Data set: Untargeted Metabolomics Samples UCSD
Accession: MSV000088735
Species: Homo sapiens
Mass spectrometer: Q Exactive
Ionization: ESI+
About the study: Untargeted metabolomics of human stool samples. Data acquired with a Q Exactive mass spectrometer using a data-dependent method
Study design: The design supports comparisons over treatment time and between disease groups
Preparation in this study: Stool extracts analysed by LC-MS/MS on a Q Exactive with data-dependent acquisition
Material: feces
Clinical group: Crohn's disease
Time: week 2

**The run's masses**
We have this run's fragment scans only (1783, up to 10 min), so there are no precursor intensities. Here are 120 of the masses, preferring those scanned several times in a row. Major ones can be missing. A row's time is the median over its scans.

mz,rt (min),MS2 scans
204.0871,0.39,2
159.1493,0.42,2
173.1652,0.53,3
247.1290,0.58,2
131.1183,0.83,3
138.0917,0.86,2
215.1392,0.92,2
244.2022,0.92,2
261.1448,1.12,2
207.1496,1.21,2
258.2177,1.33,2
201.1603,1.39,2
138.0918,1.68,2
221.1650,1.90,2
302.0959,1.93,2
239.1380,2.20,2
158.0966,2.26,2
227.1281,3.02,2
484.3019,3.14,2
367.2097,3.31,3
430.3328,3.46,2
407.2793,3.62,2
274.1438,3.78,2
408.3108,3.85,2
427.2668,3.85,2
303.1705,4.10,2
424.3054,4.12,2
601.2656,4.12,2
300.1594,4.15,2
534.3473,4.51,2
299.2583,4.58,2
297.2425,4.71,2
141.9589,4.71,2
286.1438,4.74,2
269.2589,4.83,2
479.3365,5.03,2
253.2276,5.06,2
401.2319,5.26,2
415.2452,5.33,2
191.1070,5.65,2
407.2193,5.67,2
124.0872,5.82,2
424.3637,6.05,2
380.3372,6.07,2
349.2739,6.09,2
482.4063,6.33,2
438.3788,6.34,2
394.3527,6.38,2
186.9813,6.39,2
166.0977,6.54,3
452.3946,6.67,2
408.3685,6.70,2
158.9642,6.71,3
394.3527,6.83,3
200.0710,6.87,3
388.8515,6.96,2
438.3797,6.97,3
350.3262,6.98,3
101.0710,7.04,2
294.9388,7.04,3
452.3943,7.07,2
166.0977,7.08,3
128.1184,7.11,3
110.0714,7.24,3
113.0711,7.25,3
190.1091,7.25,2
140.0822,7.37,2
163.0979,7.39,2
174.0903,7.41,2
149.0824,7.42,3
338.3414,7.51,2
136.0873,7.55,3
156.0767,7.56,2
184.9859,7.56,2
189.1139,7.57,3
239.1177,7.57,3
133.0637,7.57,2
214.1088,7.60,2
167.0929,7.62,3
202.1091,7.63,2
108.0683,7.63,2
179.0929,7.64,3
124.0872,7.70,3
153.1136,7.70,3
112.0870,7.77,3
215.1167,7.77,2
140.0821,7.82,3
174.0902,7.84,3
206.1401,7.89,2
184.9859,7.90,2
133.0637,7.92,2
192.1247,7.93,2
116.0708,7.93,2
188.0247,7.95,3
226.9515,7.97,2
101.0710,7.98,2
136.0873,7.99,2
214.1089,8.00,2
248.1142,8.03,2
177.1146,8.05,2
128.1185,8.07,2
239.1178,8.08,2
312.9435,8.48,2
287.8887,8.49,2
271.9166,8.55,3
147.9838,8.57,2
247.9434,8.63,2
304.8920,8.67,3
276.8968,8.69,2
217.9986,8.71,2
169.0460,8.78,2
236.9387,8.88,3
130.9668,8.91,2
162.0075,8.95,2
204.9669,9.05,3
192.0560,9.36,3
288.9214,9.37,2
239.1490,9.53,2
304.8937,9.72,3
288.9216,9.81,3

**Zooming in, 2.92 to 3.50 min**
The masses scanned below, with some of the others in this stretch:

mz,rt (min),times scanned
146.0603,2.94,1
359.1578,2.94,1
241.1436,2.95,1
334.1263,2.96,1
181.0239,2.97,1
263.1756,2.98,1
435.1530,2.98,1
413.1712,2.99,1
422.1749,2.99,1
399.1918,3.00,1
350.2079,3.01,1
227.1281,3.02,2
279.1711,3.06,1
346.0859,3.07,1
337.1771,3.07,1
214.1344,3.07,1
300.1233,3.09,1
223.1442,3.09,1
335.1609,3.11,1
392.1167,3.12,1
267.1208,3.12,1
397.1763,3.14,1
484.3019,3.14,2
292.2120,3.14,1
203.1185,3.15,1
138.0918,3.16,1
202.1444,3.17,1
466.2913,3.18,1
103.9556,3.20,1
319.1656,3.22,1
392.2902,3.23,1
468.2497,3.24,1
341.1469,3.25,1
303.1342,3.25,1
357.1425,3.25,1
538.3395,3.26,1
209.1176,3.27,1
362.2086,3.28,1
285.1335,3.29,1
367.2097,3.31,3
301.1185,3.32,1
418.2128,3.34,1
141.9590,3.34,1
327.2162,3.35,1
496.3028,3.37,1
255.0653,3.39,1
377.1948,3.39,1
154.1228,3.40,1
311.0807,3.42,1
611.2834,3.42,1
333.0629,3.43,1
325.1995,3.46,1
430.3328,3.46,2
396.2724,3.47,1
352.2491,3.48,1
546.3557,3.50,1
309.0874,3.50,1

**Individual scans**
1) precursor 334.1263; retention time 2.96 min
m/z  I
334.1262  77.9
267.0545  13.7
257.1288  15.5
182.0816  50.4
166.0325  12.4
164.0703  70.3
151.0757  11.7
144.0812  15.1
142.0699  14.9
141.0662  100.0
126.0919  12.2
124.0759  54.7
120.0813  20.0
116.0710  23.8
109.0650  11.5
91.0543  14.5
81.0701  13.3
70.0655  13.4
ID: Best ion formula, uncertain: C15H21NNaO6+. This scan alone may not settle the call. (p = 0.70).
Assigned peaks: 334.1262 C15H21NNaO6+ precursor; 182.0816 C9H12NO3+; 164.0703 C9H10NO2+; 151.0757 C9H11O2+; 144.0812 C10H10N+; 126.0919 C7H12NO+; 124.0759 C7H10NO+; 120.0813 C8H10N+; 116.0710 C5H10NO2+; 109.0650 C7H9O+; 91.0543 C7H7+; 81.0701 C6H9+; 70.0655 C4H8N+
Possible structures for C15H21NO6 [M+Na]+ (probability): 0.23 Domoic acid, CC(=CC=CC(C)C(=O)O)C1CNC(C(=O)O)C1CC(=O)O; 0.77 other

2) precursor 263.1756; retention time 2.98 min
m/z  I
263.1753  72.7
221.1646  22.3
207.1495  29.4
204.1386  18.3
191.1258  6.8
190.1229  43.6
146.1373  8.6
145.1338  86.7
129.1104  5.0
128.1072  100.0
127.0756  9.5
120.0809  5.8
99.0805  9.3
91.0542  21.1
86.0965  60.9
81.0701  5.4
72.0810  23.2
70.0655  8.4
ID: Likely N1-acetyl-N7-phenylacetyl cadaverine, CC(=O)NCCCCCNC(=O)Cc1ccccc1 (C15H22N2O2, [M+H]+). (p = 0.71). Class: Benzene and substituted derivatives.
Assigned peaks: 263.1753 C15H23N2O2+ precursor; 221.1646 C13H21N2O+ loss of C2H2O; 207.1495 C12H19N2O+ loss of C3H4O; 204.1386 C13H18NO+ (*CCCCCNC(=O)Cc1ccccc1); 190.1229 C12H16NO+ (*CCCCNC(=O)Cc1ccccc1); 145.1338 C7H17N2O+ (*NCCCCCNC(C)=O); 128.1072 C7H14NO+ (*CCCCCNC(C)=O); 127.0756 C7H11O2+; 120.0809 C8H10N+; 99.0805 C6H11O+; 91.0542 C7H7+ benzyl/tropylium; 86.0965 C5H12N+; 81.0701 C6H9+; 72.0810 C4H10N+; 70.0655 C4H8N+
Possible structures for C15H22N2O2 [M+H]+ (probability): 0.71 N1-acetyl-N7-phenylacetyl cadaverine, CC(=O)NCCCCCNC(=O)Cc1ccccc1; 0.29 other

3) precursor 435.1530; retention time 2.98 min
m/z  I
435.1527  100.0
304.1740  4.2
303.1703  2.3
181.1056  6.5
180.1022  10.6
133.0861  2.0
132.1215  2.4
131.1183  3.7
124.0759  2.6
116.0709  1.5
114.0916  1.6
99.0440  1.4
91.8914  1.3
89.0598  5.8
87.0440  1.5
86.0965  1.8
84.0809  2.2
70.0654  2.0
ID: [M+Na]+ of C22H24N2O6; best candidate, uncertain: Dicaffeoylputrescine, O=C(C=Cc1ccc(O)c(O)c1)NCCCCNC(=O)C=Cc1ccc(O)c(O)c1. (p = 0.59). Class: Cinnamic acids and derivatives. This ion alone may not settle the call.
Assigned peaks: 435.1527 C22H24N2NaO6+ precursor; 180.1022 C10H14NO2+; 131.1183 C6H15N2O+; 124.0759 C7H10NO+; 116.0709 C5H10NO2+; 114.0916 C6H12NO+; 99.0440 C5H7O2+; 87.0440 C4H7O2+; 86.0965 C5H12N+; 84.0809 C5H10N+; 70.0654 C4H8N+

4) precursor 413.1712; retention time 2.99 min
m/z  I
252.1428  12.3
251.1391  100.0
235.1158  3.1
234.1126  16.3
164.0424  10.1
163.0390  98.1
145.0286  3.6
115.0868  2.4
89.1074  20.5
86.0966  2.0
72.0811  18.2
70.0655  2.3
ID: Comes out with scan 3, and together they fit one molecule, C22H24N2O6, as [M+Na]+ there and [M+H]+ here. [M+H]+ of C22H24N2O6; best candidate, uncertain: Dicaffeoylputrescine, O=C(C=Cc1ccc(O)c(O)c1)NCCCCNC(=O)C=Cc1ccc(O)c(O)c1. (p = 0.65). Class: Cinnamic acids and derivatives.
Assigned peaks: 251.1391 C13H19N2O3+; 234.1126 C13H16NO3+; 163.0390 C9H7O3+; 89.1074 C4H13N2+; 72.0811 C4H10N+
Possible structures for C22H24N2O6 [M+H]+ (probability): 0.65 Dicaffeoylputrescine, O=C(C=Cc1ccc(O)c(O)c1)NCCCCNC(=O)C=Cc1ccc(O)c(O)c1; 0.35 other

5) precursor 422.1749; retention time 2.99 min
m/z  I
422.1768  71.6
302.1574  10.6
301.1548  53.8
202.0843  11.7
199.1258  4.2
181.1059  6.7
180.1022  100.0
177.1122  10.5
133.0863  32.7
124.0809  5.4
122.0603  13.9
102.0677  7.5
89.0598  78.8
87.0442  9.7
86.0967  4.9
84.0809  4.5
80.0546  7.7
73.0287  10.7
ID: Candidate ion formulas, none certain: C20H28N3O5S+, score 0.72. If right, neutral C20H27N3O5S, [M+H]+. Under C20H28N3O5S+: peaks explained: 301.1548 C17H21N2O3+, 199.1258 C10H19N2S+, 180.1022 C10H14NO2+, 122.0603 C7H8NO+, 87.0442 C4H7O2+, 86.0967 C5H12N+, 84.0809 C5H10N+, 73.0287 C3H5O2+. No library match.

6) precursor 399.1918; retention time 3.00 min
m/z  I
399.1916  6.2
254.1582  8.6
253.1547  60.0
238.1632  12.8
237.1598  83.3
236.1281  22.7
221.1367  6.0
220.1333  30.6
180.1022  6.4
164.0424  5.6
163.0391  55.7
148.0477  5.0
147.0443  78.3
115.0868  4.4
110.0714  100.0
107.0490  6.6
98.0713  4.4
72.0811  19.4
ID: Ion C22H27N2O5+, likely [M+H]+ of C22H26N2O5; structure open. (p = 0.85). Class: Cinnamic acids and derivatives. This scan alone may not settle the call.
Assigned peaks: 399.1916 C22H27N2O5+ precursor; 253.1547 C13H21N2O3+; 237.1598 C13H21N2O2+; 236.1281 C13H18NO3+; 220.1333 C13H18NO2+; 180.1022 C10H14NO2+; 163.0391 C9H7O3+; 147.0443 C9H7O2+; 115.0868 C5H11N2O+; 107.0490 C7H7O+; 72.0811 C4H10N+
Possible structures for C22H26N2O5 [M+H]+ (probability): 0.14 O=C(C=Cc1ccc(O)cc1)NCCCCNC(=O)CCc1ccc(O)c(O)c1 (in silico); 0.86 other

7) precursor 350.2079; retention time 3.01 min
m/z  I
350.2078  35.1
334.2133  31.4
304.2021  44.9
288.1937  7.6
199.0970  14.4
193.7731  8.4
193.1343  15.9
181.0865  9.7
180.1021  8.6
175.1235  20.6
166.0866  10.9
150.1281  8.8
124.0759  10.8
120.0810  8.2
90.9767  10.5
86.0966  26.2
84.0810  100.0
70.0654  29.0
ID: Ion formula C18H28N3O4+; adduct and structure open. (p = 0.97).
Assigned peaks: 350.2078 C18H28N3O4+ precursor; 304.2021 C17H26N3O2+ loss of CH2O2; 199.0970 C10H15O4+; 193.1343 C11H17N2O+; 181.0865 C10H13O3+; 180.1021 C10H14NO2+; 175.1235 C11H15N2+; 166.0866 C9H12NO2+; 150.1281 C10H16N+; 124.0759 C7H10NO+; 120.0810 C8H10N+; 86.0966 C5H12N+; 84.0810 C5H10N+; 70.0654 C4H8N+

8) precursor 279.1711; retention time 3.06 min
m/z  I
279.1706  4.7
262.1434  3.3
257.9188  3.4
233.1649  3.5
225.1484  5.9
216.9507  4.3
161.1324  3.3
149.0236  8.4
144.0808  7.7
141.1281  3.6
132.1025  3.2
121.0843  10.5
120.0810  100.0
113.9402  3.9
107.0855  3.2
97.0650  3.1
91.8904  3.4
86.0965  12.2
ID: Tentatively H-Phe-Leu-OH, CC(C)CC(NC(=O)C(N)Cc1ccccc1)C(=O)O or a related isomer (C15H22N2O3, [M+H]+). (p = 0.52). Class: Carboxylic acids and derivatives.
Assigned peaks: 279.1706 C15H23N2O3+ precursor; 225.1484 C13H21O3+ loss of C2H2N2; 149.0236 C8H5O3+; 144.0808 C10H10N+; 120.0810 C8H10N+; 86.0965 C5H12N+

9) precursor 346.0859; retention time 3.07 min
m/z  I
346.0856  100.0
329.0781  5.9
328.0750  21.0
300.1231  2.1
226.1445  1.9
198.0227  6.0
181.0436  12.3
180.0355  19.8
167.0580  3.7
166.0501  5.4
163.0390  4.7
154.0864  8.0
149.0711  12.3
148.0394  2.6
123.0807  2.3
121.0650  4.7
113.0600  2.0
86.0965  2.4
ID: Ion C16H16N3O4S+, likely [M+H]+ of C16H15N3O4S; structure open. (p = 0.93). Class: Benzimidazoles.
Assigned peaks: 346.0856 C16H16N3O4S+ precursor; 328.0750 C16H14N3O3S+ loss of H2O; 198.0227 C8H8NO3S+; 181.0436 C8H9N2OS+; 180.0355 C8H8N2OS+•; 167.0580 C8H9NO3+•; 166.0501 C8H8NO3+; 163.0390 C9H7O3+; 154.0864 C8H12NO2+; 149.0711 C8H9N2O+; 148.0394 C8H6NO2+; 123.0807 C8H11O+; 121.0650 C8H9O+; 113.0600 C6H9O2+
Possible structures for C16H15N3O4S [M+H]+ (probability): 0.12 COc1ccc2nc(SCc3[nH]cc(C(=O)O)c(=O)c3C)[nH]c2c1 (in silico); 0.05 COc1ccc2nc(SCc3[nH]cc(C)c(=O)c3C(=O)O)[nH]c2c1 (in silico); 0.83 other

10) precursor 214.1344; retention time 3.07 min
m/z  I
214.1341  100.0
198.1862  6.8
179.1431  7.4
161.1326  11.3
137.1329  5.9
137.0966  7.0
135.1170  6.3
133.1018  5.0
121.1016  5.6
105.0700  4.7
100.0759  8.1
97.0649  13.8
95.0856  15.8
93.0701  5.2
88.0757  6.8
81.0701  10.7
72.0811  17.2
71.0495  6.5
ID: Best ion formula, uncertain: C13H16N3+. This spectrum alone may not be enough to confirm it.

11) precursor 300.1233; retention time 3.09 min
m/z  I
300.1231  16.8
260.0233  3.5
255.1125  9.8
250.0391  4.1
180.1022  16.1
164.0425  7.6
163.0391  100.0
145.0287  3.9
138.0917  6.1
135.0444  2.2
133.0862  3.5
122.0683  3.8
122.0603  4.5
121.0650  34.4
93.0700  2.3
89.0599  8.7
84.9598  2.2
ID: Tentative: n-trans-caffeoyltyramine (C17H17NO4, [M+H]+), O=C(C=Cc1ccc(O)c(O)c1)NCCc1ccc(O)cc1, or a close isomer. Belongs to Cinnamic acids and derivatives.
Assigned peaks: 300.1231 C17H18NO4+ precursor; 163.0391 C9H7O3+; 145.0287 C9H5O2+; 138.0917 C8H12NO+; 135.0444 C8H7O2+; 121.0650 C8H9O+; 93.0700 C7H9+

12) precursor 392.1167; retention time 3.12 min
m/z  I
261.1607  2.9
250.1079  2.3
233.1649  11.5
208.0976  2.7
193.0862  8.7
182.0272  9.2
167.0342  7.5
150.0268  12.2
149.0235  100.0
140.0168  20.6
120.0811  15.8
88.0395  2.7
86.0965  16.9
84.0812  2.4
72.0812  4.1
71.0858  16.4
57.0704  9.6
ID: By mass alone: 120.0811 C8H10N+, 86.0965 C5H12N+, 71.0858 C5H11+, 57.0704 C4H9+. Possible markers: 120.0811 (phenylalanine immonium), 86.0965 (leucine or isoleucine immonium). Candidate ion formulas, none certain: C19H22NO6S+, score 0.32. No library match.

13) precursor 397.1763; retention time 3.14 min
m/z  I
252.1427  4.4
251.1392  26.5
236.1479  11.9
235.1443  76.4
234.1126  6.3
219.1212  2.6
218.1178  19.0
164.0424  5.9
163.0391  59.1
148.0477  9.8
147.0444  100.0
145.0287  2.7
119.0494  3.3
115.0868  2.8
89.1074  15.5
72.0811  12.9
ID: Likely O=C(C=Cc1ccc(O)cc1)NCCCCNC(=O)C=Cc1ccc(O)c(O)c1 (C22H24N2O5, [M+H]+). (p = 0.75). Class: Cinnamic acids and derivatives.
Assigned peaks: 251.1392 C13H19N2O3+ (*NCCCCNC(=O)C=Cc1ccc(O)c(O)c1); 235.1443 C13H19N2O2+ (*NCCCCNC(=O)C=Cc1ccc(O)cc1); 234.1126 C13H16NO3+ (*CCCCNC(=O)C=Cc1ccc(O)c(O)c1); 218.1178 C13H16NO2+ (*CCCCNC(=O)C=Cc1ccc(O)cc1); 163.0391 C9H7O3+ caffeoyl acylium; 147.0444 C9H7O2+ coumaroyl acylium; 89.1074 C4H13N2+; 72.0811 C4H10N+
Possible structures for C22H24N2O5 [M+H]+ (probability): 0.75 O=C(C=Cc1ccc(O)cc1)NCCCCNC(=O)C=Cc1ccc(O)c(O)c1; 0.25 other

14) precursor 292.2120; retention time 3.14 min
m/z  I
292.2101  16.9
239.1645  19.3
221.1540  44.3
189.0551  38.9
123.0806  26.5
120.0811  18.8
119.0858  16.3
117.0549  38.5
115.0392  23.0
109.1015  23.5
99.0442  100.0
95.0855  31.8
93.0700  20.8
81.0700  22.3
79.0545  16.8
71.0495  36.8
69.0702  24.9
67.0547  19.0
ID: A weak lead: FA 14:1;O3, C14H26O5, [M+NH4]+. (p = 0.69).
Assigned peaks: 292.2101 C14H30NO5+ precursor; 239.1645 C14H23O3+ loss of 2 H2O + NH3; 221.1540 C14H21O2+; 123.0806 C8H11O+; 119.0858 C9H11+; 117.0549 C5H9O3+; 115.0392 C5H7O3+; 109.1015 C8H13+; 99.0442 C5H7O2+; 95.0855 C7H11+; 93.0700 C7H9+; 81.0700 C6H9+; 79.0545 C6H7+; 71.0495 C4H7O+; 69.0702 C5H9+; 67.0547 C5H7+

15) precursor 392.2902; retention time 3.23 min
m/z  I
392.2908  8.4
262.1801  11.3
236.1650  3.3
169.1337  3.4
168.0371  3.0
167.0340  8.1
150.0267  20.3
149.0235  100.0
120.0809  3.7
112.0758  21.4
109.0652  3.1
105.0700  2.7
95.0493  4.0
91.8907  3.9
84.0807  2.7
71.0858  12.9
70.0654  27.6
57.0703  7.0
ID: By mass alone: 112.0758 C6H10NO+, 71.0858 C5H11+, 70.0654 C4H8N+, 57.0703 C4H9+. Possible markers: 70.0654 (proline immonium). No confident formula. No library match.

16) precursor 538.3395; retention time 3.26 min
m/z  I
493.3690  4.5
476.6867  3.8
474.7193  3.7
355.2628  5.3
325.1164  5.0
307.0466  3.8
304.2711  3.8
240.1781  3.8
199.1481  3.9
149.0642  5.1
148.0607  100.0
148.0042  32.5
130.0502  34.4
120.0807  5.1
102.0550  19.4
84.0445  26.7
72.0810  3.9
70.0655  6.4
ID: Ion C29H48NO8+, likely [M+H]+ of C29H47NO8; structure open. (p = 0.92). Class: Steroids and steroid derivatives.
Assigned peaks: 355.2628 C24H35O2+; 148.0607 C5H10NO4+; 130.0502 C5H8NO3+; 120.0807 C8H10N+; 102.0550 C4H8NO2+; 84.0445 C4H6NO+; 70.0655 C4H8N+

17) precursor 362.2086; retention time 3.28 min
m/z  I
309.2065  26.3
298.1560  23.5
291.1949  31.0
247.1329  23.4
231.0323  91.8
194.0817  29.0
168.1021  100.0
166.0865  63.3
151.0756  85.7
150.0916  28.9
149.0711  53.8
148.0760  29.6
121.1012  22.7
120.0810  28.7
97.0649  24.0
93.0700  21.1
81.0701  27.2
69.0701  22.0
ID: By mass alone: 150.0916 C9H12NO+, 121.1012 C9H13+, 120.0810 C8H10N+, 97.0649 C6H9O+, 93.0700 C7H9+, 81.0701 C6H9+, 69.0701 C5H9+. Possible markers: 120.0810 (phenylalanine immonium). No confident formula. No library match.

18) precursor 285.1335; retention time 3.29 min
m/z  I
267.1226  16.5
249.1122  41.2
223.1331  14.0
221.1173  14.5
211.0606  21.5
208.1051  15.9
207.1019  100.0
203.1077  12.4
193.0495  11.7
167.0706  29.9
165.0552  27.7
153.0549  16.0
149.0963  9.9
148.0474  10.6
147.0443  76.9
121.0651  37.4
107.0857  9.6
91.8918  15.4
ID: Ion C14H21O6+, likely [M+H]+ of C14H20O6; structure open. (p = 0.98).
Assigned peaks: 267.1226 C14H19O5+ loss of H2O; 249.1122 C14H17O4+ loss of 2 H2O; 223.1331 C13H19O3+ loss of CH2O3; 221.1173 C13H17O3+ loss of CH2O2 + H2O; 211.0606 C10H11O5+ loss of C4H10O; 207.1019 C12H15O3+ loss of C2H6O3; 203.1077 C13H15O2+; 167.0706 C9H11O3+; 165.0552 C9H9O3+; 153.0549 C8H9O3+; 149.0963 C10H13O+; 147.0443 C9H7O2+; 121.0651 C8H9O+; 107.0857 C8H11+

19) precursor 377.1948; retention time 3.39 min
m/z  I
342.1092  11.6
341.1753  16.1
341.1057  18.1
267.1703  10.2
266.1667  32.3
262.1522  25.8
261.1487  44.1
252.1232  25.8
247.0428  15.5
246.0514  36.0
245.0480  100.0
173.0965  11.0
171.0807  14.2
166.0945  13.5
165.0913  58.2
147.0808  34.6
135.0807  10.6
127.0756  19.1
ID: Best ion formula, uncertain: C21H29O6+. This spectrum alone may not be enough to confirm it.

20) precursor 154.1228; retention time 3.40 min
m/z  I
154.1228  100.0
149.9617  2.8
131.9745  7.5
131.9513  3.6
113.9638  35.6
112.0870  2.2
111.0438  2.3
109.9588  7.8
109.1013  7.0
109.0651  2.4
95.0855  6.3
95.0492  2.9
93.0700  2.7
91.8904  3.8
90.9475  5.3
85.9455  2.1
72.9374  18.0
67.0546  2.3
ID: Likely inorganic or metal-containing ion. (p = 0.80)

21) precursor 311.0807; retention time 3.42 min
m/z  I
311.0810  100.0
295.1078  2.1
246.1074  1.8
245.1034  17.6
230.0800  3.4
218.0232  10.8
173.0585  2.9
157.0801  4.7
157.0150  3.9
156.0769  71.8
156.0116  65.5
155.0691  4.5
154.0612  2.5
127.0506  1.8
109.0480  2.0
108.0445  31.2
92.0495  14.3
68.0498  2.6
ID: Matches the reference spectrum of Sulfadimethoxine. Formula C12H14N4O4S, ion [M+H]+, structure COc1cc(NS(=O)(=O)c2ccc(N)cc2)nc(OC)n1. Ambiguous: Sulfadoxine (COc1ncnc(NS(=O)(=O)c2ccc(N)cc2)c1OC) fits too. Belongs to Benzene and substituted derivatives.
Assigned peaks: 311.0810 C12H15N4O4S+ precursor; 245.1034 C12H13N4O2+ loss of H2O2S; 218.0232 C6H8N3O4S+ loss of C6H7N; 156.0769 C6H10N3O2+; 156.0116 C6H6NO2S+; 154.0612 C6H8N3O2+; 127.0506 C5H7N2O2+; 108.0445 C6H6NO+; 92.0495 C6H6N+

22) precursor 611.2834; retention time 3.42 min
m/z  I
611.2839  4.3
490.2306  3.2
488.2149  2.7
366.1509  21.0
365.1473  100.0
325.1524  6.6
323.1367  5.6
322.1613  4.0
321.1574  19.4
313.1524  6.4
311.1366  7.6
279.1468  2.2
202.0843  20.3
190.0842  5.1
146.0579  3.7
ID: Ion C33H40N4NaO6+, likely [M+Na]+ of C33H40N4O6; structure open. (p = 0.97). Class: Tetrapyrroles and derivatives.
Assigned peaks: 611.2839 C33H40N4NaO6+ precursor; 202.0843 C10H13NNaO2+; 190.0842 C9H13NNaO2+
Possible structures for C33H40N4O6 [M+Na]+ (probability): 0.46 C=CC1=C(C)C(Cc2[nH]c(Cc3[nH]c(CC4NC(=O)C(C)=C4C=C)c(C)c3CCC(=O)O)c(CCC(=O)O)c2C)NC1=O; 0.04 C=CC1=C(C)C(Cc2[nH]c(Cc3[nH]c(CC4NC(=O)C(C=C)=C4C)c(C)c3CCC(=O)O)c(CCC(=O)O)c2C)NC1=O (in silico); 0.50 other

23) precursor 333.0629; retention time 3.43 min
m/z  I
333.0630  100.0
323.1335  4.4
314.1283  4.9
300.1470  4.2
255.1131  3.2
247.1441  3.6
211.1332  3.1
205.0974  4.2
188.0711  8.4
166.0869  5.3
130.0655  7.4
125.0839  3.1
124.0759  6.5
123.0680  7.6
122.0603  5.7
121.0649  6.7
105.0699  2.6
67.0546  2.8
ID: Elutes with scan 21, and together they fit one molecule, C12H14N4O4S, as [M+H]+ there and [M+Na]+ here. Likely Sulfadimethoxine, COc1cc(NS(=O)(=O)c2ccc(N)cc2)nc(OC)n1 (C12H14N4O4S, [M+Na]+). (p = 0.74). Class: Benzene and substituted derivatives. This ion alone may not settle the call.
Assigned peaks: 333.0630 C12H14N4NaO4S+ precursor; 205.0974 C11H13N2O2+; 188.0711 C11H10NO2+; 166.0869 C9H12NO2+; 130.0655 C9H8N+; 124.0759 C7H10NO+; 123.0680 C7H9NO+•; 122.0603 C7H8NO+; 121.0649 C8H9O+; 105.0699 C8H9+; 67.0546 C5H7+

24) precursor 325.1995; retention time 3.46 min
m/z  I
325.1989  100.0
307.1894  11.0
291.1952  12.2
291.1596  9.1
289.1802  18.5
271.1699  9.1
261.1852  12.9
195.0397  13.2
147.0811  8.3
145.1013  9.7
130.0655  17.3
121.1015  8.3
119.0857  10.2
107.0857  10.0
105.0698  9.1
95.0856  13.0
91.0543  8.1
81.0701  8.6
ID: Neutral losses: H2O to 307.1894. By mass alone: 145.1013 C11H13+, 130.0655 C9H8N+, 121.1015 C9H13+, 119.0857 C9H11+, 107.0857 C8H11+, 105.0698 C8H9+, 95.0856 C7H11+, 91.0543 C7H7+, 81.0701 C6H9+. Possible markers: 130.0655 (indole methylene), 91.0543 (benzyl or tropylium). No confident formula. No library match.

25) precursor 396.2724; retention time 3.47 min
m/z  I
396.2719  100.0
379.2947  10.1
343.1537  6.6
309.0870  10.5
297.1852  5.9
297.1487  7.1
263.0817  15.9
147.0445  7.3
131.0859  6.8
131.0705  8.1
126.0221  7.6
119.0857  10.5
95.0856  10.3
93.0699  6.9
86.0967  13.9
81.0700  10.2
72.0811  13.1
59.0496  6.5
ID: Ion C20H39NNaO5+, likely [M+Na]+ of C20H39NO5; structure open. This ion alone may not settle the call. (p = 0.87).
Assigned peaks: 396.2719 C20H39NNaO5+ precursor; 147.0445 C9H7O2+; 131.0859 C10H11+; 131.0705 C6H11O3+; 119.0857 C9H11+; 95.0856 C7H11+; 93.0699 C7H9+; 86.0967 C5H12N+; 81.0700 C6H9+; 72.0811 C4H10N+; 59.0496 C3H7O+

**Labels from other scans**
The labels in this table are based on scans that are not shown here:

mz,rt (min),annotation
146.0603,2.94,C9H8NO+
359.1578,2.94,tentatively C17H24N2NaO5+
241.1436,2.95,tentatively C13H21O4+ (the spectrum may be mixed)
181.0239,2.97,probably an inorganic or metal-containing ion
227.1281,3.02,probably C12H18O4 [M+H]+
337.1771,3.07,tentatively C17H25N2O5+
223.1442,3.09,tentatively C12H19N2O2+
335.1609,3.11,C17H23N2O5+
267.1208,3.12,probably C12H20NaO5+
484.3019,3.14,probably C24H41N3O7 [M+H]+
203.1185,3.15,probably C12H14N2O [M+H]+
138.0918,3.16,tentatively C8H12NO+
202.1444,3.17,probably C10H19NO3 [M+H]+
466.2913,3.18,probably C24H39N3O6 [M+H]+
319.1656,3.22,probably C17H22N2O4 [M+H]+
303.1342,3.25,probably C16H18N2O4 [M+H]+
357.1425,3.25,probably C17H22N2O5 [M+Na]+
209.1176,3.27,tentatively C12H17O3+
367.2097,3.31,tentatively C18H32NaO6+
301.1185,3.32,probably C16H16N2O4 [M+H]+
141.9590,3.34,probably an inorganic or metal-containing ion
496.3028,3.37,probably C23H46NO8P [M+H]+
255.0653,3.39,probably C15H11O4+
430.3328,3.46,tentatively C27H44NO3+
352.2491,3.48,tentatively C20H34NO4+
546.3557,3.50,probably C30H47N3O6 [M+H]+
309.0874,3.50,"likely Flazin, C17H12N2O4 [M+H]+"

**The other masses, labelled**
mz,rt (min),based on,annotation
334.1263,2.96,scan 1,tentatively C15H21NNaO6+
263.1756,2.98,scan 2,"likely N1-acetyl-N7-phenylacetyl cadaverine, C15H22N2O2 [M+H]+"
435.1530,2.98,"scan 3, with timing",probably [M+Na]+ of the molecule that gives 413.1712 (tentatively Dicaffeoylputrescine)
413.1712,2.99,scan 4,"tentatively Dicaffeoylputrescine, C22H24N2O6 [M+H]+"
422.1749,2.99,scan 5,not assigned
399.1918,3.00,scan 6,probably C22H26N2O5 [M+H]+
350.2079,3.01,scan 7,C18H28N3O4+
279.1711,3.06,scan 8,"tentatively H-Phe-Leu-OH or an isomer, C15H22N2O3 [M+H]+"
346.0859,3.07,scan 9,probably C16H15N3O4S [M+H]+
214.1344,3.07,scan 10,tentatively C13H16N3+
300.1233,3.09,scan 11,"tentatively n-trans-caffeoyltyramine or an isomer, C17H17NO4 [M+H]+"
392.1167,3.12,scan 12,not assigned
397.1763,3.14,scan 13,"likely O=C(C=Cc1ccc(O)cc1)NCCCCNC(=O)C=Cc1ccc(O)c(O)c1, C22H24N2O5 [M+H]+"
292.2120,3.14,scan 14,"tentatively FA 14:1;O3, C14H26O5 [M+NH4]+"
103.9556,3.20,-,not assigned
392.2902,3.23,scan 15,not assigned
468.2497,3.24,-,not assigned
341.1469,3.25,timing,probably [M+Na]+ of the molecule that gives 319.1656 (C17H22N2O4)
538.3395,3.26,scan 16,probably C29H47NO8 [M+H]+
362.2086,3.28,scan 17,not assigned
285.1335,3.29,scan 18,probably C14H20O6 [M+H]+
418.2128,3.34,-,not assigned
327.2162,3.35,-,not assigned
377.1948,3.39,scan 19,tentatively C21H29O6+
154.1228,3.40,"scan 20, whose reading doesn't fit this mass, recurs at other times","not assigned (perhaps background, or a peak's tail)"
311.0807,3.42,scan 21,"putatively Sulfadimethoxine or an isomer, C12H14N4O4S [M+H]+, often an added standard"
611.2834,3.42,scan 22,probably C33H40N4O6 [M+Na]+
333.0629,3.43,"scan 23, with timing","probably [M+Na]+ of the molecule that gives 311.0807 (putatively Sulfadimethoxine or an isomer), often an added standard"
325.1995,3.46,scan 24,not assigned
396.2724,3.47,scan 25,probably C20H39NO5 [M+Na]+

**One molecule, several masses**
- At 2.99 min, 2 masses probably come from one molecule, tentatively Dicaffeoylputrescine (C22H24N2O6): 413.1712 [M+H]+ and 435.1530 [M+Na]+.
- At 3.22 min, 2 masses probably come from one molecule, C17H22N2O4: 319.1656 [M+H]+ and 341.1469 [M+Na]+.
- At 3.42 min, 2 masses probably come from one molecule, putatively Sulfadimethoxine or an isomer (C12H14N4O4S), often an added standard: 311.0807 [M+H]+ and 333.0629 [M+Na]+.